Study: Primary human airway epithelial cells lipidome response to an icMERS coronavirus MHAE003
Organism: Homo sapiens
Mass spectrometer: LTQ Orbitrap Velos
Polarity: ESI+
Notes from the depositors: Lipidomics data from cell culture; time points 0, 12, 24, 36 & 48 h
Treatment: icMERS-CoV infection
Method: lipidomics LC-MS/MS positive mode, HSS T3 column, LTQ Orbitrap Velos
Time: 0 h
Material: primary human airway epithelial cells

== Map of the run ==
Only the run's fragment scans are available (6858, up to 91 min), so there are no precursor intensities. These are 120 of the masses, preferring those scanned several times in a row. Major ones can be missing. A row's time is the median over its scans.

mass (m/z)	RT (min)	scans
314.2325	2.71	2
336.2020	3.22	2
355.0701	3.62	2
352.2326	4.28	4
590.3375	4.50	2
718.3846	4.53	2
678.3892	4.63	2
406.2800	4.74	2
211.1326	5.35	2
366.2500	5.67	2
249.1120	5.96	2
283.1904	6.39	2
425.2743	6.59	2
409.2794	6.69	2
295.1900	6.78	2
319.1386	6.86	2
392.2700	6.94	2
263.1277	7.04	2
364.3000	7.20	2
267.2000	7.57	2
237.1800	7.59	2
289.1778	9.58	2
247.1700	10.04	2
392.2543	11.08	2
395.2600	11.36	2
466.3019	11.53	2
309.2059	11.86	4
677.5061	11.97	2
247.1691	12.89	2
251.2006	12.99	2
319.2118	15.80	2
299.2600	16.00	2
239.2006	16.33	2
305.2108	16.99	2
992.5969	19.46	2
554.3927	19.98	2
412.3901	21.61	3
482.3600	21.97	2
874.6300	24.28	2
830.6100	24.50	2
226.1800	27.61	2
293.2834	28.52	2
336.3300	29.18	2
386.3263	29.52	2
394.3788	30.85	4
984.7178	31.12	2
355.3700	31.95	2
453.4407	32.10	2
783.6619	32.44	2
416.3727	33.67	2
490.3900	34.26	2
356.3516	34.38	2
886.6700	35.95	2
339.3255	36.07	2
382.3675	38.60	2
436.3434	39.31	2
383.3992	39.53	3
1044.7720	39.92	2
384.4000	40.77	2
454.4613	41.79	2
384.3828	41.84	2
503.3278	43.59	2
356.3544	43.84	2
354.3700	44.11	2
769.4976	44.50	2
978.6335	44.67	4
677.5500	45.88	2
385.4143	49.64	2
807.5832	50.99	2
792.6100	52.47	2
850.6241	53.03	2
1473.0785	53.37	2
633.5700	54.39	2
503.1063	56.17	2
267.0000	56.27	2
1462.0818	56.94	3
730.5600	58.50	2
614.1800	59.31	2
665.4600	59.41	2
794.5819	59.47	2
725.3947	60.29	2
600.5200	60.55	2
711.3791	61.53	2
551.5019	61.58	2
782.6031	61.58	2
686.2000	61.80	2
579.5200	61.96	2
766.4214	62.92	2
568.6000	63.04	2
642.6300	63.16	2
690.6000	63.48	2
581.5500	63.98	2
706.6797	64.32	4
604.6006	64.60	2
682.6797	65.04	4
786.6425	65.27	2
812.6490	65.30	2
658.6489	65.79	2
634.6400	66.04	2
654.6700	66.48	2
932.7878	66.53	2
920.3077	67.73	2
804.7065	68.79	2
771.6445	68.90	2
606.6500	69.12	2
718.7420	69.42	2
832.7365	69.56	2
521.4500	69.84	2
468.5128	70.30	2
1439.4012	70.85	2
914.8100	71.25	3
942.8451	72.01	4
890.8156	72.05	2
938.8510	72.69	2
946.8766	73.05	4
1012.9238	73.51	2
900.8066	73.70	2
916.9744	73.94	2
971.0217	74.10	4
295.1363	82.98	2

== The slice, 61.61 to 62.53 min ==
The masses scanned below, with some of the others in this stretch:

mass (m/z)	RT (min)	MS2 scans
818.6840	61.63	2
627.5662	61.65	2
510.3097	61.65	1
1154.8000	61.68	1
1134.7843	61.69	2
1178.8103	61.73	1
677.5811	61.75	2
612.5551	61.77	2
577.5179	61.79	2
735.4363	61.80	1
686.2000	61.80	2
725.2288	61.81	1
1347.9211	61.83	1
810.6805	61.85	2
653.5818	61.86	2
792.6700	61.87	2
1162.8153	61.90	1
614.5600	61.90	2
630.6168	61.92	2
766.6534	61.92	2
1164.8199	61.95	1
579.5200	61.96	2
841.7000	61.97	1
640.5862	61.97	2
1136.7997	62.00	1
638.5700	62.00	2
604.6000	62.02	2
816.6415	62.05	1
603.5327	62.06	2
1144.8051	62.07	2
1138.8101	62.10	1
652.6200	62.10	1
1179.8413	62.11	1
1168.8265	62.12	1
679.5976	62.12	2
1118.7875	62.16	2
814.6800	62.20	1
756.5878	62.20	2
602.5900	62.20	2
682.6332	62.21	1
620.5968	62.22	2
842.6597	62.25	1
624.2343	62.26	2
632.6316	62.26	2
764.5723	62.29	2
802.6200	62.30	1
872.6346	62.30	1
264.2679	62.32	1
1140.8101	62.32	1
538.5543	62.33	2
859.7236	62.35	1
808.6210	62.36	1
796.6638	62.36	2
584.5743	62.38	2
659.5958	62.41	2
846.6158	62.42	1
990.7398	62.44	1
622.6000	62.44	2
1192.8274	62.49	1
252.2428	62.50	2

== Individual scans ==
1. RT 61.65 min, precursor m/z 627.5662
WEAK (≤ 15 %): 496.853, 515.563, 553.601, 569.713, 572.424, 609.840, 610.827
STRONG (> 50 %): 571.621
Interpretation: Likely inorganic or metal-containing ion. Estimated probability 0.65.

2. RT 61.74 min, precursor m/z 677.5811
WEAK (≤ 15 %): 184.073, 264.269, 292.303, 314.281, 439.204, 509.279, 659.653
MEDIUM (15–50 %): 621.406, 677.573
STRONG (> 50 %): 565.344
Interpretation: No annotation.

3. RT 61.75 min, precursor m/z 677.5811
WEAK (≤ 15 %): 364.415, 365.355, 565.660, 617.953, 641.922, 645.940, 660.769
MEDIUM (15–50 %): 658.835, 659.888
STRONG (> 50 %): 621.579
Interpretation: Likely inorganic or metal-containing ion. Estimated probability 0.65.

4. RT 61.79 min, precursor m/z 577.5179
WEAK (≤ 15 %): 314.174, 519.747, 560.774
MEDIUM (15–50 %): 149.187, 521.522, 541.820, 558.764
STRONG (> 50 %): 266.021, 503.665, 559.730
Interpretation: Likely inorganic or metal-containing ion. Estimated probability 0.65.

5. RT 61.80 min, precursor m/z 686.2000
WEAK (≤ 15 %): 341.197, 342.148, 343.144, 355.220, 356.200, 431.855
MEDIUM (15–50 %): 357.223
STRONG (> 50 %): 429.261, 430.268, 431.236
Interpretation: Likely siloxane background ion. This scan alone may not settle the call. Estimated probability 0.93.

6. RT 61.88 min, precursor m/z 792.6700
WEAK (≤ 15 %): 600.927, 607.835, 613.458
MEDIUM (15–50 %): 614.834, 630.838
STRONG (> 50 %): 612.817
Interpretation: Ion formula C48H90NO7+; adduct and structure open. This scan alone may not settle the call. Some main peaks are unassigned, so the spectrum may be mixed.

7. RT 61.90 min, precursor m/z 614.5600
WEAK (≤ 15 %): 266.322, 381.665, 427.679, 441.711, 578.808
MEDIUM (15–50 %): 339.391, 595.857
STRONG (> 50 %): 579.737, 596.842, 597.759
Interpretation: Likely inorganic or metal-containing ion. Estimated probability 0.65.

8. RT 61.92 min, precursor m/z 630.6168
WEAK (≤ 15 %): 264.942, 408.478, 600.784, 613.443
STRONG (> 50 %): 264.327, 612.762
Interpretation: Ion formula C42H80NO2+; adduct and structure open. This scan alone may not settle the call. Some main peaks are unassigned, so the spectrum may be mixed.

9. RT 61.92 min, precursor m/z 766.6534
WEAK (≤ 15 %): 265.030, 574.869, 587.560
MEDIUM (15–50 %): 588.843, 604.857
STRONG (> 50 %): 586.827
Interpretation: Ion formula C46H88NO7+; adduct and structure open. This scan alone may not settle the call. Some main peaks are unassigned, so the spectrum may be mixed.

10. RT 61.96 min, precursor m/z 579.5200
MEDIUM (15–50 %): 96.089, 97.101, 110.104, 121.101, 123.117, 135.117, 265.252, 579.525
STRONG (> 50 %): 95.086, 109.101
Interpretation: Fragments with one fitting formula: 135.117 C10H15+, 123.117 C9H15+, 121.101 C9H13+, 109.101 C8H13+, 97.101 C7H13+, 95.086 C7H11+.

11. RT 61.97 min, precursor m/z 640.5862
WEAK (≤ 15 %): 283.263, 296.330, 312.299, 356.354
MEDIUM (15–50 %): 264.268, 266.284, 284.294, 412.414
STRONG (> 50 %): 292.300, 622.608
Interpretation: Tentatively the lipid Cer 39:1;O4 (C39H77NO5, [M+H]+). Estimated probability 0.66.
Fragment ions: 264.268 = C18H34N+; 266.284 = C18H36N+; 283.263 = C18H35O2+; 284.294 = C18H38NO+; 292.300 = C20H38N+; 296.330 = C20H42N+; 356.354 = C22H46NO2+; 412.414 = C26H54NO2+

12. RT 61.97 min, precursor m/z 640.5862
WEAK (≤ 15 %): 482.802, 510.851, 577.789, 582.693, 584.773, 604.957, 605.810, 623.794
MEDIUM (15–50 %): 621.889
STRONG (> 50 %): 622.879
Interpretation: Ion formula C39H78NO5+; adduct and structure open. This scan alone may not settle the call. Some main peaks are unassigned, so the spectrum may be mixed.

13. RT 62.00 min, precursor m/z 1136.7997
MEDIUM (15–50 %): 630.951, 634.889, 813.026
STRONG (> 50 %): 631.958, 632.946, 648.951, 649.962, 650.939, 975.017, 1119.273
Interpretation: Tentative composition C60H112NO18+. What was isolated is the M+2 isotope of that ion.

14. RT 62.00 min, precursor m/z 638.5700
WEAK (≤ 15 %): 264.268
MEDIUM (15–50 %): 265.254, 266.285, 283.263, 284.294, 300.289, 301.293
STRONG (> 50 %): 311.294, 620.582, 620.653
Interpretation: Tentative composition C39H76NO5+. Estimated probability 0.81.
Fragment ions: 264.268 = C18H34N+; 265.254 = C18H33O+; 266.285 = C18H36N+; 283.263 = C18H35O2+; 284.294 = C18H38NO+; 300.289 = C18H38NO2+; 311.294 = C20H39O2+

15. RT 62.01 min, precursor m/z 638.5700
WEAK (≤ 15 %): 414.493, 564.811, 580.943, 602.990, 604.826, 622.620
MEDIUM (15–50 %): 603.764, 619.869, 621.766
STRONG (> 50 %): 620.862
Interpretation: Tentative composition C39H76NO5+.

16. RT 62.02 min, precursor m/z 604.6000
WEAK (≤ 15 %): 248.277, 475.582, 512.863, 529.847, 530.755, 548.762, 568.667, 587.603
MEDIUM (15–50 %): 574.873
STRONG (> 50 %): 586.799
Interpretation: Ion formula C40H78NO2+; adduct and structure open. This scan alone may not settle the call. Some main peaks are unassigned, so the spectrum may be mixed.

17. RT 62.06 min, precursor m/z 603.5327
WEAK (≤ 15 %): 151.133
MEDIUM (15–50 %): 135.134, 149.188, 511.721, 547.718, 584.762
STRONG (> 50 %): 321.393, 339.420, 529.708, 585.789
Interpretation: Ion formula C39H71O4+; adduct and structure open. This scan alone may not settle the call.

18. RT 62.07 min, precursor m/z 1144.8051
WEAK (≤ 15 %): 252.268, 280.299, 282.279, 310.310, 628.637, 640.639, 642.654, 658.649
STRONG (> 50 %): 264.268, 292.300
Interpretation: Tentative composition C62H114NO17+. Estimated probability 0.76.
Fragment ions: 252.268 = C17H34N+; 264.268 = C18H34N+; 280.299 = C19H38N+; 282.279 = C18H36NO+; 292.300 = C20H38N+; 310.310 = C20H40NO+; 640.639 = C44H82NO+; 642.654 = C44H84NO+; 658.649 = C44H84NO2+

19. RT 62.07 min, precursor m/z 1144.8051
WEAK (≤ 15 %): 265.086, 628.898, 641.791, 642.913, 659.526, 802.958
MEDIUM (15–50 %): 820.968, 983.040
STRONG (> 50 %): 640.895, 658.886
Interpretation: Tentative composition C62H114NO17+. This scan alone may not settle the call. Some main peaks are unassigned, so the spectrum may be mixed.

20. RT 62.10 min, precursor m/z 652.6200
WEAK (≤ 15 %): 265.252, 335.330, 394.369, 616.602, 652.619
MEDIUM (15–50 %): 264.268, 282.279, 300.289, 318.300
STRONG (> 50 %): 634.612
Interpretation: Tentatively the lipid Cer 41:1;O3 (C41H81NO4, [M+H]+). Estimated probability 0.54.
Fragment ions: 264.268 = C18H34N+; 265.252 = C18H33O+; 282.279 = C18H36NO+; 300.289 = C18H38NO2+; 318.300 = C18H40NO3+; 616.602 = C41H78NO2+ (loss of 2 H2O); 634.612 = C41H80NO3+ (loss of H2O); 652.619 = C41H82NO4+ (precursor)

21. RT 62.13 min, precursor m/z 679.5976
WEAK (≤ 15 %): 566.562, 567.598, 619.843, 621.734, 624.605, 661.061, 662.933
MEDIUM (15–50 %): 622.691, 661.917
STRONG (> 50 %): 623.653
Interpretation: Likely inorganic or metal-containing ion. Estimated probability 0.65.

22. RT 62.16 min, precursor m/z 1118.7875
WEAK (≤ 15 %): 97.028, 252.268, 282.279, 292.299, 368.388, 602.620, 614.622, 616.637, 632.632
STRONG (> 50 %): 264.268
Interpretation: [M+H-H2O]+ of C60H113NO18; a weak lead is CCCCCCCCCCCCCC=CC(O)C(COC1OC(CO)C(OC2OC(CO)C(OC3OC(CO)C(O)C(O)C3O)C(O)C2O)C(O)C1O)NC(=O)CCCCCCCCCCCCCCCCCCCCCCC or something close to it. Estimated probability 0.53. Likely class: Sphingolipids.
Fragment ions: 252.268 = C17H34N+; 264.268 = C18H34N+; 282.279 = C18H36NO+; 292.299 = C20H38N+; 616.637 = C42H82NO+; 632.632 = C42H82NO2+
Chance of each structure for C60H113NO18 [M+H-H2O]+: CCCCCCCCCCCCCC=CC(O)C(COC1OC(CO)C(OC2OC(CO)C(OC3OC(CO)C(O)C(O)C3O)C(O)C2O)C(O)C1O)NC(=O)CCCCCCCCCCCCCCCCCCCCCCC (0.25); CCCCCCCCCCCCCC=CC(O)C(COC1OC(CO)C(O)C(OC2OC(CO)C(O)C(O)C2O)C1OC1OC(CO)C(O)C(O)C1O)NC(=O)CCCCCCCCCCCCCCCCCCCCCCC (0.07); CCCCCCCCCCCCCC=CC(O)C(COC1OC(COC2OC(CO)C(OC3OC(CO)C(O)C(O)C3O)C(O)C2O)C(O)C(O)C1O)NC(=O)CCCCCCCCCCCCCCCCCCCCCCC (0.06); iGb3Cer d18:1/24:0, CCCCCCCCCCCCCC=CC(O)C(COC1OC(CO)C(OC2OC(CO)C(O)C(OC3OC(CO)C(O)C(O)C3O)C2O)C(O)C1O)NC(=O)CCCCCCCCCCCCCCCCCCCCCCC (0.06); none of these (0.56)

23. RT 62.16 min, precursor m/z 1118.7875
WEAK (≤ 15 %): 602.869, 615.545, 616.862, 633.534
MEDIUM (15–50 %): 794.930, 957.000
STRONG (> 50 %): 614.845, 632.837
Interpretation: Ion formula C60H112NO17+; adduct and structure open. This scan alone may not settle the call. Some main peaks are unassigned, so the spectrum may be mixed.

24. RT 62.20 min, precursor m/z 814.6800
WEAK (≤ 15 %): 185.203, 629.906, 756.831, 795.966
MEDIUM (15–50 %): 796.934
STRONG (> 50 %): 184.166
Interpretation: Tentative composition C46H93N3O6P+. This scan alone may not settle the call. Some main peaks are unassigned, so the spectrum may be mixed.

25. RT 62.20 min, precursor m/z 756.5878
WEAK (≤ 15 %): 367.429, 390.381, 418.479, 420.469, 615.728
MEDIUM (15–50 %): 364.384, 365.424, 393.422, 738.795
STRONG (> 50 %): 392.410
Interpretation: Ion formula C43H83NO7P+; adduct and structure open. This scan alone may not settle the call. Some main peaks are unassigned, so the spectrum may be mixed.

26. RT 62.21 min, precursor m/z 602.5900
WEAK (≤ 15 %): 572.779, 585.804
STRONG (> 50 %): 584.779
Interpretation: Tentative composition C40H76NO2+. This scan alone may not settle the call. Some main peaks are unassigned, so the spectrum may be mixed.

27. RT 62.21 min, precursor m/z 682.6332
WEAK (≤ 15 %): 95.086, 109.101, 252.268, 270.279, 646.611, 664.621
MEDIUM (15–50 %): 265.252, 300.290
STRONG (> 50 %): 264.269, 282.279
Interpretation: Tentatively the lipid Cer 42:1;O4 (C42H83NO5, [M+H]+). Estimated probability 0.55.
Fragment ions: 95.086 = C7H11+; 109.101 = C8H13+; 252.268 = C17H34N+; 264.269 = C18H34N+; 265.252 = C18H33O+; 270.279 = C17H36NO+; 282.279 = C18H36NO+; 300.290 = C18H38NO2+; 646.611 = C42H80NO3+ (loss of 2 H2O); 664.621 = C42H82NO4+ (loss of H2O)

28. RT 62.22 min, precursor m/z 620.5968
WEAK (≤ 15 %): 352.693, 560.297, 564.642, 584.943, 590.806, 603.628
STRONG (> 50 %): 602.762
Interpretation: Likely inorganic or metal-containing ion. Estimated probability 0.65.

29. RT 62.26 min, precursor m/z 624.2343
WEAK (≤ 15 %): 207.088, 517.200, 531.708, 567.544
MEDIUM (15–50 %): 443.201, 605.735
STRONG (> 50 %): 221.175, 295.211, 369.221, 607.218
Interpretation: Likely siloxane background ion. This scan alone may not settle the call. Estimated probability 0.93.

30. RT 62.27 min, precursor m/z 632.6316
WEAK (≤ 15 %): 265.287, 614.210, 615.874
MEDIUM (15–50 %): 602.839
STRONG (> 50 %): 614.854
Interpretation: Likely inorganic or metal-containing ion. Estimated probability 0.65.

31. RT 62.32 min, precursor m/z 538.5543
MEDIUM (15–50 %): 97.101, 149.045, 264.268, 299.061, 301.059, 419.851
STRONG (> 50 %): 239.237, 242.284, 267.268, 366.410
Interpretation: Fragments with one fitting formula: 97.101 C7H13+.

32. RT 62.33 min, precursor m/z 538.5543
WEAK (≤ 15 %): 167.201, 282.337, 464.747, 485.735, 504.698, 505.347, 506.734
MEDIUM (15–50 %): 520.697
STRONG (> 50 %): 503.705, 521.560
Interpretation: Tentative composition C35H72NO2+. This scan alone may not settle the call.

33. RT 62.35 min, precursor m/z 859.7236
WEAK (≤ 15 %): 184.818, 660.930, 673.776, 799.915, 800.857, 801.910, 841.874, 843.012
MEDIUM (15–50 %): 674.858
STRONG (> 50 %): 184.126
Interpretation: Probably SM 44:1;O3, C49H99N2O7P, as [M+H]+. This scan alone may not settle the call. Estimated probability 0.71.

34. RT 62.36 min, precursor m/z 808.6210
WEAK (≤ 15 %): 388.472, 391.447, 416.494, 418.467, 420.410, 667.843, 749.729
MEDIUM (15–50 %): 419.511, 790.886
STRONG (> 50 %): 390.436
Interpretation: Tentative composition C47H87NO7P+. This scan alone may not settle the call. Some main peaks are unassigned, so the spectrum may be mixed.

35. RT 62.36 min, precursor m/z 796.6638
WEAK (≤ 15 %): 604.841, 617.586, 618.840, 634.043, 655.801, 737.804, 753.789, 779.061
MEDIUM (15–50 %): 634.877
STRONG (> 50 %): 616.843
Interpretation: Ion formula C47H90NO8+; adduct and structure open. This scan alone may not settle the call. Some main peaks are unassigned, so the spectrum may be mixed.

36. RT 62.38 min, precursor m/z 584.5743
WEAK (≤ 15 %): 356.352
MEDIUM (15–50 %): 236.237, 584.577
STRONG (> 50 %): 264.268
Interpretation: Tentative composition C40H74NO+. Estimated probability 0.60.
Fragment ions: 236.237 = C16H30N+; 264.268 = C18H34N+; 584.577 = C40H74NO+ (precursor)

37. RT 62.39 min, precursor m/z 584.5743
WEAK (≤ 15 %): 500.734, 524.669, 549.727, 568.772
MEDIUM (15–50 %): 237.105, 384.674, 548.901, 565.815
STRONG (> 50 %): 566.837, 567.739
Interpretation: Likely inorganic or metal-containing ion. Estimated probability 0.65.

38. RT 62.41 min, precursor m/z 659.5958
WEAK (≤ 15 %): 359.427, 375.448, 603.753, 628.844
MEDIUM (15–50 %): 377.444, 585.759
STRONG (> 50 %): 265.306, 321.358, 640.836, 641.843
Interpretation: Ion formula C43H79O4+; adduct and structure open. This scan alone may not settle the call. Some main peaks are unassigned, so the spectrum may be mixed.

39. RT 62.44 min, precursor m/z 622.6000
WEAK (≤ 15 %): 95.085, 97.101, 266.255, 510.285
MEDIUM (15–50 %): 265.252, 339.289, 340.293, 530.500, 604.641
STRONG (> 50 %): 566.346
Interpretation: Fragments with one fitting formula: 97.101 C7H13+, 95.085 C7H11+.

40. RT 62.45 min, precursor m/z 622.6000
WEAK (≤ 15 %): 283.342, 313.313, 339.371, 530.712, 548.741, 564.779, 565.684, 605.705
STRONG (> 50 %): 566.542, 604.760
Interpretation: Likely inorganic or metal-containing ion. Estimated probability 0.65.

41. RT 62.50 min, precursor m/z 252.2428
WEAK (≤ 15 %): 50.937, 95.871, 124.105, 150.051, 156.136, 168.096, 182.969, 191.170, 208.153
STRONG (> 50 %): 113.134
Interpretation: Ion formula C15H30N3+; adduct and structure open. This scan alone may not settle the call. Some main peaks are unassigned, so the spectrum may be mixed.

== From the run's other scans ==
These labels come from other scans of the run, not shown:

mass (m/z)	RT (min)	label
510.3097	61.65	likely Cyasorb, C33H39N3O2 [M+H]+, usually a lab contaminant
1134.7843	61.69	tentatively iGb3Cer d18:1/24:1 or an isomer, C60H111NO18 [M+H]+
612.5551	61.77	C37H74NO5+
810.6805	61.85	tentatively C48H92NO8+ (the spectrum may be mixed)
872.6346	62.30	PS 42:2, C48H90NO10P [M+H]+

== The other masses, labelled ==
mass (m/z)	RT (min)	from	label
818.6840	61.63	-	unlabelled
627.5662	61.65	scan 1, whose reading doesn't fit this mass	unlabelled
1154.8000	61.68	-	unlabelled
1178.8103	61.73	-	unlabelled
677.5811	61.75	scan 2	unlabelled
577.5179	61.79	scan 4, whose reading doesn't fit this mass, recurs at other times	unlabelled (perhaps background, or a peak's tail)
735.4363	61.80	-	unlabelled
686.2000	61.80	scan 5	probably a siloxane background ion
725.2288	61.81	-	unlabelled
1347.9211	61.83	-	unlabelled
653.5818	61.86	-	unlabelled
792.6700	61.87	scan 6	probably C48H90NO7+ (the spectrum may be mixed)
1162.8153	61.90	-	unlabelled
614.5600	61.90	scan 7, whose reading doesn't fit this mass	unlabelled
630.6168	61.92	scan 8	probably C42H80NO2+ (the spectrum may be mixed)
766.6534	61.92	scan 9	probably C46H88NO7+ (the spectrum may be mixed)
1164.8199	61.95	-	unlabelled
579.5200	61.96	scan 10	unlabelled
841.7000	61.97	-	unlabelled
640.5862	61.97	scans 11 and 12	tentatively Cer 39:1;O4, C39H77NO5 [M+H]+
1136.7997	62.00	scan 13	perhaps an isotope peak of C60H112NO18+
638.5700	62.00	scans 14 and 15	tentatively C39H76NO5+
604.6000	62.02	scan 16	probably C40H78NO2+ (the spectrum may be mixed)
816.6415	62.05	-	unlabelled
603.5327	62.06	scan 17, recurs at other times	probably C39H71O4+ (perhaps background, or a peak's tail)
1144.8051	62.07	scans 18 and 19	tentatively C62H114NO17+
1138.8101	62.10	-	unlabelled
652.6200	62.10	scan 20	tentatively Cer 41:1;O3, C41H81NO4 [M+H]+
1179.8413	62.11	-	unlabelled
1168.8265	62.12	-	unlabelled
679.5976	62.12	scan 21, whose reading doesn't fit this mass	unlabelled
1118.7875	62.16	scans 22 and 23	tentatively CCCCCCCCCCCCCC=CC(O)C(COC1OC(CO)C(OC2OC(CO)C(OC3OC(CO)C(O)C(O)C3O)C(O)C2O)C(O)C1O)NC(=O)CCCCCCCCCCCCCCCCCCCCCCC or an isomer, C60H113NO18 [M+H-H2O]+
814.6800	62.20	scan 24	tentatively C46H93N3O6P+ (the spectrum may be mixed)
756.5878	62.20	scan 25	probably C43H83NO7P+ (the spectrum may be mixed)
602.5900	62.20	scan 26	tentatively C40H76NO2+ (the spectrum may be mixed)
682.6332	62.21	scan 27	tentatively Cer 42:1;O4, C42H83NO5 [M+H]+
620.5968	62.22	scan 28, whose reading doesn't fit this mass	unlabelled
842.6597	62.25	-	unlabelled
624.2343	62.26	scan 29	probably a siloxane background ion
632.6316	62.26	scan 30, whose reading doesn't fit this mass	unlabelled
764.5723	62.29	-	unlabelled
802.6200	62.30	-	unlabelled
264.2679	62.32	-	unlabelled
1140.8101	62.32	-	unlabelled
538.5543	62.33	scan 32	tentatively C35H72NO2+
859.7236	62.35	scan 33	likely SM 44:1;O3, C49H99N2O7P [M+H]+
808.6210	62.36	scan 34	tentatively C47H87NO7P+ (the spectrum may be mixed)
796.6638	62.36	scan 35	probably C47H90NO8+ (the spectrum may be mixed)
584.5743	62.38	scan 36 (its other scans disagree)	tentatively C40H74NO+
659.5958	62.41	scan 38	probably C43H79O4+ (the spectrum may be mixed)
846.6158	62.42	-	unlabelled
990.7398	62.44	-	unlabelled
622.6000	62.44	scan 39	unlabelled
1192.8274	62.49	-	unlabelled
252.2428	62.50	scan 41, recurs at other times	probably C15H30N3+ (the spectrum may be mixed) (perhaps background, or a peak's tail)